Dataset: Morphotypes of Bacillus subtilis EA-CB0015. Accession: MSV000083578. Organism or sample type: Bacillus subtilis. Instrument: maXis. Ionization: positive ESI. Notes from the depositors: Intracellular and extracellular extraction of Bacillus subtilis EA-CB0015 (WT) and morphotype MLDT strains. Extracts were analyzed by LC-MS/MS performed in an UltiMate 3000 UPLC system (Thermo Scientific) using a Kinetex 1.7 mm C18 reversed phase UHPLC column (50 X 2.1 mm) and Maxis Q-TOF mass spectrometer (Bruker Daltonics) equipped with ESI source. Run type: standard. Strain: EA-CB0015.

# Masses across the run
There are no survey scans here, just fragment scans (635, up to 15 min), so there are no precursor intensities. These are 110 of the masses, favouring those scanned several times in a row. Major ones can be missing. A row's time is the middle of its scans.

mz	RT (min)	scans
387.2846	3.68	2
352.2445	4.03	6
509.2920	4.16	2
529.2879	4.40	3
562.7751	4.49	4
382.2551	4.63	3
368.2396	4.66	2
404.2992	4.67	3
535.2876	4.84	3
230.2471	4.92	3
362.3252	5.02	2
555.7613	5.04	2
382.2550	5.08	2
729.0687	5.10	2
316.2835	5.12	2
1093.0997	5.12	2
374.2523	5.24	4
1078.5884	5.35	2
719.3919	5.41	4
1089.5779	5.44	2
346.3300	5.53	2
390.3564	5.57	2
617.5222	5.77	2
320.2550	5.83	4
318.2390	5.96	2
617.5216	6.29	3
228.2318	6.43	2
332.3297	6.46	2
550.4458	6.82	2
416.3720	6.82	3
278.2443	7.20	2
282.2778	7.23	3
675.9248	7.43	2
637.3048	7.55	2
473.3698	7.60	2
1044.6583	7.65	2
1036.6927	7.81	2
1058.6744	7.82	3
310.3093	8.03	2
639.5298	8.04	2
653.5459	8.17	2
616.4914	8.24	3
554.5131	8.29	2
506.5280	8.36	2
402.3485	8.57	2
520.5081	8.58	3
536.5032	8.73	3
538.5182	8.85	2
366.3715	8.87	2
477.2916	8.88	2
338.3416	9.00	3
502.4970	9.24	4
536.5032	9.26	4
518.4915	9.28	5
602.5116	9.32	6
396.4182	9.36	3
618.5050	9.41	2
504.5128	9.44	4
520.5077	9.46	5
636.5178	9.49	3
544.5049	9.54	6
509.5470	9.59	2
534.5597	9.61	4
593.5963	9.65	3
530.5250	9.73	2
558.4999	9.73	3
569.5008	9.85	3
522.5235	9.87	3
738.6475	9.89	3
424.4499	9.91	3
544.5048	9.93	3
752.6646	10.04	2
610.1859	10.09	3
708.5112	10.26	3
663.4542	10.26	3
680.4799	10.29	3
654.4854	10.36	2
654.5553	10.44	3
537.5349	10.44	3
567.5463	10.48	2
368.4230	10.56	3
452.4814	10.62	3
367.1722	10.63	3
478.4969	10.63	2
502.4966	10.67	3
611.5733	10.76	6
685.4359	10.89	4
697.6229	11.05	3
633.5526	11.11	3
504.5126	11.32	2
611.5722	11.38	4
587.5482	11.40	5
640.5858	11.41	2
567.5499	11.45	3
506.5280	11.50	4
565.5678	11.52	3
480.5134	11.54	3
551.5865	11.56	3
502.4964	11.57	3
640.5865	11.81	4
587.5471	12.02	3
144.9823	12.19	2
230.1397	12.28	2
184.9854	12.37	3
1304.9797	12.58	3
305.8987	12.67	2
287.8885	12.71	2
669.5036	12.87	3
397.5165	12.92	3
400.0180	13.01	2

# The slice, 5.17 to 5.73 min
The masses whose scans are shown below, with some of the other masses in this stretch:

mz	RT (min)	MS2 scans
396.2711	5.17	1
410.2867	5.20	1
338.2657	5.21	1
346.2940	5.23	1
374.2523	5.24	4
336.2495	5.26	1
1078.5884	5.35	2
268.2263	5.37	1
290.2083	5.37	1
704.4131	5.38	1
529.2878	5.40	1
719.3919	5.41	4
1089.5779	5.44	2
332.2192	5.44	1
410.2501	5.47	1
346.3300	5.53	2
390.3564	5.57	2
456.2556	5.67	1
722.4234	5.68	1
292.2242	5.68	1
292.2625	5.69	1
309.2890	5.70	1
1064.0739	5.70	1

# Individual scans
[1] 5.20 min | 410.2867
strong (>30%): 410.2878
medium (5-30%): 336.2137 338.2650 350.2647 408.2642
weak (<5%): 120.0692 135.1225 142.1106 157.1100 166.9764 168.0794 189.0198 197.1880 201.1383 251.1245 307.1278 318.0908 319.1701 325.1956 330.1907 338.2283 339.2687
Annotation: Mass differences fit C2H4O2 to 350.2647.

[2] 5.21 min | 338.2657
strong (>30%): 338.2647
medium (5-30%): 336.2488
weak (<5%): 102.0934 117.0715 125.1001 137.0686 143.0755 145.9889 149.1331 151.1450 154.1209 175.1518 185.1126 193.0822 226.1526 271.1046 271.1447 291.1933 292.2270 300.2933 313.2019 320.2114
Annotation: Tentative composition C18H37NNaO3+. Another ion of the same compound would help confirm this.

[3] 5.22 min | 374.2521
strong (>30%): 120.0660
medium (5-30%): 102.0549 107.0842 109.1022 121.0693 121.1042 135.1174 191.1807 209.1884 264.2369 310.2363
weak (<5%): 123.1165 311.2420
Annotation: Ion C19H36NO6+, likely [M+H]+ of C19H35NO6; structure open. Estimated probability 0.94. Class: Fatty Acyls.
Peak assignments: 310.2363 C18H32NO3+; 191.1807 C14H23+; 135.1174 C10H15+; 123.1165 C9H15+; 120.0660 C4H10NO3+; 109.1022 C8H13+; 102.0549 C4H8NO2+
Ranked candidates for C19H35NO6 [M+H]+: CC(O)C(NC(=O)CCCCCCCCCCCCCC(=O)O)C(=O)O (in silico) 0.17; something else 0.83

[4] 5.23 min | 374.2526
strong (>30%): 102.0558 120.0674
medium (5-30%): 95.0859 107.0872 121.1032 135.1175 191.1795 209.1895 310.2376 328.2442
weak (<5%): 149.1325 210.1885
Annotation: Ion C19H36NO6+, likely [M+H]+ of C19H35NO6; structure open. Some main peaks are unassigned, so the spectrum may be mixed.

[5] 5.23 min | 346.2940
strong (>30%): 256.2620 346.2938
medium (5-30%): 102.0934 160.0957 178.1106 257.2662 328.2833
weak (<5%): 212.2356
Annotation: Ranked ion formulas (unconfirmed): C19H40NO4+ 0.90. Top candidate: [M+H]+ of C19H39NO4. Assuming C19H40NO4+: assigned ions: 328.2833 C19H38NO3+, 256.2620 C16H34NO+. Mass differences fit H2O to 328.2833.

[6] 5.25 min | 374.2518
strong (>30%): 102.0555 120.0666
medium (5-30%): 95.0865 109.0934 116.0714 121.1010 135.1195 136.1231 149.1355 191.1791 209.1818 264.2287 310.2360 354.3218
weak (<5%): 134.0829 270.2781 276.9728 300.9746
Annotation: Tentative composition C19H36NO6+. Estimated probability 0.64. Class: Fatty Acyls.
Peak assignments: 310.2360 C18H32NO3+; 191.1791 C14H23+; 134.0829 C5H12NO3+; 121.1010 C9H13+; 120.0666 C4H10NO3+; 116.0714 C5H10NO2+; 102.0555 C4H8NO2+; 95.0865 C7H11+
Ranked candidates for C19H35NO6 [M+H]+: CC(O)C(NC(=O)CCCCCCCCCCCCCC(=O)O)C(=O)O (in silico) 0.21; something else 0.79

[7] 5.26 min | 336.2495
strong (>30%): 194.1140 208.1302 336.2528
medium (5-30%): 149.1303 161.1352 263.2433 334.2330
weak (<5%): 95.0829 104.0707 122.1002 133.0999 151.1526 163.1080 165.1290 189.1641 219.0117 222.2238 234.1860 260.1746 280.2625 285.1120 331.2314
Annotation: Low-mass fragments fit 104.0707 C4H10NO2+.

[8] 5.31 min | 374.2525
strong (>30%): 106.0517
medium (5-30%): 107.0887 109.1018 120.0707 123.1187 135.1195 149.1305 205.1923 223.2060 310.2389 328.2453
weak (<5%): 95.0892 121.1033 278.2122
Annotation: Composition C19H36NO6+; not identified further. This scan alone may not settle the call. Some main peaks are unassigned, so the spectrum may be mixed.

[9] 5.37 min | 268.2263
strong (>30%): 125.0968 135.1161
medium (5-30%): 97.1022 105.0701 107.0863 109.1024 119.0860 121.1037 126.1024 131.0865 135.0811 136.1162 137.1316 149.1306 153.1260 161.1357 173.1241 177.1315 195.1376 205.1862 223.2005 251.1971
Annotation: Tentative composition C16H30NO2+. Estimated probability 0.85.
Peak assignments: 195.1376 C12H19O2+; 137.1316 C10H17+; 135.1161 C10H15+; 135.0811 C9H11O+; 131.0865 C10H11+; 125.0968 C8H13O+; 119.0860 C9H11+; 109.1024 C8H13+; 107.0863 C8H11+; 105.0701 C8H9+; 97.1022 C7H13+
Ranked candidates for C16H26O2 [M+NH4]+: Sclareolide, CC1(C)CCCC2(C)C1CCC1(C)OC(=O)CC12 0.06; COC(=O)C1C(C)=CCC2C(C)(C)CCCC12C 0.04; something else 0.90

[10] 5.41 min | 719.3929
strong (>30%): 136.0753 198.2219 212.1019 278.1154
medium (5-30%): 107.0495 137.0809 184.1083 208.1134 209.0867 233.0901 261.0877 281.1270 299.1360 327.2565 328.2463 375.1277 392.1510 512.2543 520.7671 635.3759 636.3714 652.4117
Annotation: No annotation.

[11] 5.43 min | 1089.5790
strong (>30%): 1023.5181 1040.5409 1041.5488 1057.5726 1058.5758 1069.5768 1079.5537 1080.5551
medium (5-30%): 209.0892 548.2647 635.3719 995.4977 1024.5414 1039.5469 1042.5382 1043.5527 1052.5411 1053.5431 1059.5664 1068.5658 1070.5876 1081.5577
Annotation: Mass differences fit HF to 1069.5768, CH2O to 1059.5664.

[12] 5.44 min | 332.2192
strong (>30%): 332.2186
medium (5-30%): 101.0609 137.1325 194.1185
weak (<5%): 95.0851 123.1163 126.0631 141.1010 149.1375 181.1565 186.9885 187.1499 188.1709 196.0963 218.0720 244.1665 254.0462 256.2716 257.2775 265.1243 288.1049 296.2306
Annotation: Ranked ion formulas (unconfirmed): C20H30NO3+ 0.09. Low-mass fragments fit 101.0609 C5H9O2+.

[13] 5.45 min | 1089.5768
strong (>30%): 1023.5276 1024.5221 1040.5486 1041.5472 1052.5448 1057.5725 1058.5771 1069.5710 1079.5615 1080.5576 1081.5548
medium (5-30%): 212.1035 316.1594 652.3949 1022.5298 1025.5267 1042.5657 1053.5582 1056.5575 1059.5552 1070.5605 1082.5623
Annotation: Mass differences fit HF to 1069.5710, 2 H2O to 1053.5582.

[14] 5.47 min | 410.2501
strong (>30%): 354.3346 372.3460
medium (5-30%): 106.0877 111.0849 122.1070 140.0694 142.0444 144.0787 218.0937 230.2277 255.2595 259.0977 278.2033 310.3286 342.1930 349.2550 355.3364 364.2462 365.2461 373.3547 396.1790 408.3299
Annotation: Mass differences fit CH2O2 to 364.2462. Low-mass fragments fit 106.0877 C4H12NO2+.

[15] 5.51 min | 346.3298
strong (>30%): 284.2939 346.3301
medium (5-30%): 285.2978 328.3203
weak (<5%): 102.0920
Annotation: Tentatively 2-[2-(2-hydroxyethoxy)ethyl-tetradecylamino]ethanol, CCCCCCCCCCCCCCN(CCO)CCOCCO or a related isomer (C20H43NO3, [M+H]+). Estimated probability 0.64. Class: Organonitrogen compounds.
Peak assignments: 346.3301 precursor; 328.3203 C20H42NO2+; 284.2939 C18H38NO+; 102.0920 C5H12NO+

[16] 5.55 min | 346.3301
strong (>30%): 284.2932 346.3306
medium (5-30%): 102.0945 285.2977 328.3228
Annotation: Tentatively 2-[2-(2-hydroxyethoxy)ethyl-tetradecylamino]ethanol, CCCCCCCCCCCCCCN(CCO)CCOCCO or a related isomer (C20H43NO3, [M+H]+). Estimated probability 0.62. Class: Organonitrogen compounds.
Peak assignments: 346.3306 precursor; 328.3228 C20H42NO2+; 284.2932 C18H38NO+

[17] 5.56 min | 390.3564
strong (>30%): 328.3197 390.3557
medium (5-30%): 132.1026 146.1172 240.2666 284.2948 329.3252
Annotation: Likely CCCCCCCCCCCCCCN(CCOCCO)CCOCCO or a close isomer (C22H47NO4, [M+H]+). Estimated probability 0.73.
Peak assignments: 390.3557 precursor; 328.3197 C20H42NO2+; 284.2948 C18H38NO+; 146.1172 C7H16NO2+; 132.1026 C6H14NO2+

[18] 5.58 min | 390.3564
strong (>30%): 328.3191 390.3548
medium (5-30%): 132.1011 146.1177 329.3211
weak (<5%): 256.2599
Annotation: Ranked ion formulas (unconfirmed): C22H48NO4+ 0.43.

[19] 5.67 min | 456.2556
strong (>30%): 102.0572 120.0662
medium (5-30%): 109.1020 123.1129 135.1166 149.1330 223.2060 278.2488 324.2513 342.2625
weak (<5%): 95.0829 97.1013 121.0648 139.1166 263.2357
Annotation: Low-mass fragments fit 149.1330 C11H17+, 120.0662 C4H10NO3+, 109.1020 C8H13+.

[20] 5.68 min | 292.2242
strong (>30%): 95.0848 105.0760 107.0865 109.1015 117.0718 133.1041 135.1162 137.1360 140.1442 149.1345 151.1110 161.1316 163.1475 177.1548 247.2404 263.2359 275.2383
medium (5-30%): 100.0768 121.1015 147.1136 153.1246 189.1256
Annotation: Ranked ion formulas (unconfirmed): C18H30NO2+ 0.18. Low-mass fragments fit 140.1442 C9H18N+, 109.1015 C8H13+.

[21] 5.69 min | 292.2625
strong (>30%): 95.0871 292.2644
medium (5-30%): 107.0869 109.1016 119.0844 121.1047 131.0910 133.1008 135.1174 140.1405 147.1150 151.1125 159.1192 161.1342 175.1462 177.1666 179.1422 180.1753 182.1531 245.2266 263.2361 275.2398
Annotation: Composition C19H34NO+; not identified further. Estimated probability 0.91.
Peak assignments: 292.2644 precursor; 275.2398 C19H31O+; 263.2361 C18H31O+; 245.2266 C18H29+; 182.1531 C11H20NO+; 180.1753 C12H22N+; 179.1422 C12H19O+; 161.1342 C12H17+; 151.1125 C10H15O+; 135.1174 C10H15+; 133.1008 C10H13+; 119.0844 C9H11+; 109.1016 C8H13+; 107.0869 C8H11+; 95.0871 C7H11+

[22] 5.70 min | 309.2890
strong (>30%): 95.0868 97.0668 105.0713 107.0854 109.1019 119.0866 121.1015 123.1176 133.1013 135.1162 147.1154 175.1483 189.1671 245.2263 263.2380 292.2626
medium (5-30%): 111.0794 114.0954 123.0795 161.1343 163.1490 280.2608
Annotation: Tentative composition C19H37N2O+. Another ion of the same compound would help confirm this. Estimated probability 0.87.
Peak assignments: 292.2626 C19H34NO+; 263.2380 C18H31O+; 245.2263 C18H29+; 163.1490 C12H19+; 161.1343 C12H17+; 135.1162 C10H15+; 133.1013 C10H13+; 123.1176 C9H15+; 123.0795 C8H11O+; 121.1015 C9H13+; 119.0866 C9H11+; 111.0794 C7H11O+; 109.1019 C8H13+; 107.0854 C8H11+; 105.0713 C8H9+; 95.0868 C7H11+

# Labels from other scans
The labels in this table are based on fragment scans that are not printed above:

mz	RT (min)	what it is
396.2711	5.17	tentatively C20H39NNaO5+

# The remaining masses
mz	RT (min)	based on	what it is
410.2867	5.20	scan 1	not assigned
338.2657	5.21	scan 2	tentatively C18H37NNaO3+
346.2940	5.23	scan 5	not assigned
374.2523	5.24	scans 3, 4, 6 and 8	probably C19H35NO6 [M+H]+
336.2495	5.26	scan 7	not assigned
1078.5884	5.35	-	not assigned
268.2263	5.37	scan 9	tentatively C16H30NO2+
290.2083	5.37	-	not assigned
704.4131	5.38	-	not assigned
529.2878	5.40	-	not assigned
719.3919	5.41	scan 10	not assigned
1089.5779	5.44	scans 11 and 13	not assigned
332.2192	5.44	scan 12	not assigned
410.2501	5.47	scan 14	not assigned
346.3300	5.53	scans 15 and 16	tentatively 2-[2-(2-hydroxyethoxy)ethyl-tetradecylamino]ethanol or an isomer, C20H43NO3 [M+H]+, usually a lab contaminant
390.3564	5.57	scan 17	likely CCCCCCCCCCCCCCN(CCOCCO)CCOCCO or an isomer, C22H47NO4 [M+H]+, usually a lab contaminant
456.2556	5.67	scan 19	not assigned
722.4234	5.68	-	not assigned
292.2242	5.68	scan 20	not assigned
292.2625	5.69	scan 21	C19H34NO+
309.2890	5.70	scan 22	tentatively C19H37N2O+
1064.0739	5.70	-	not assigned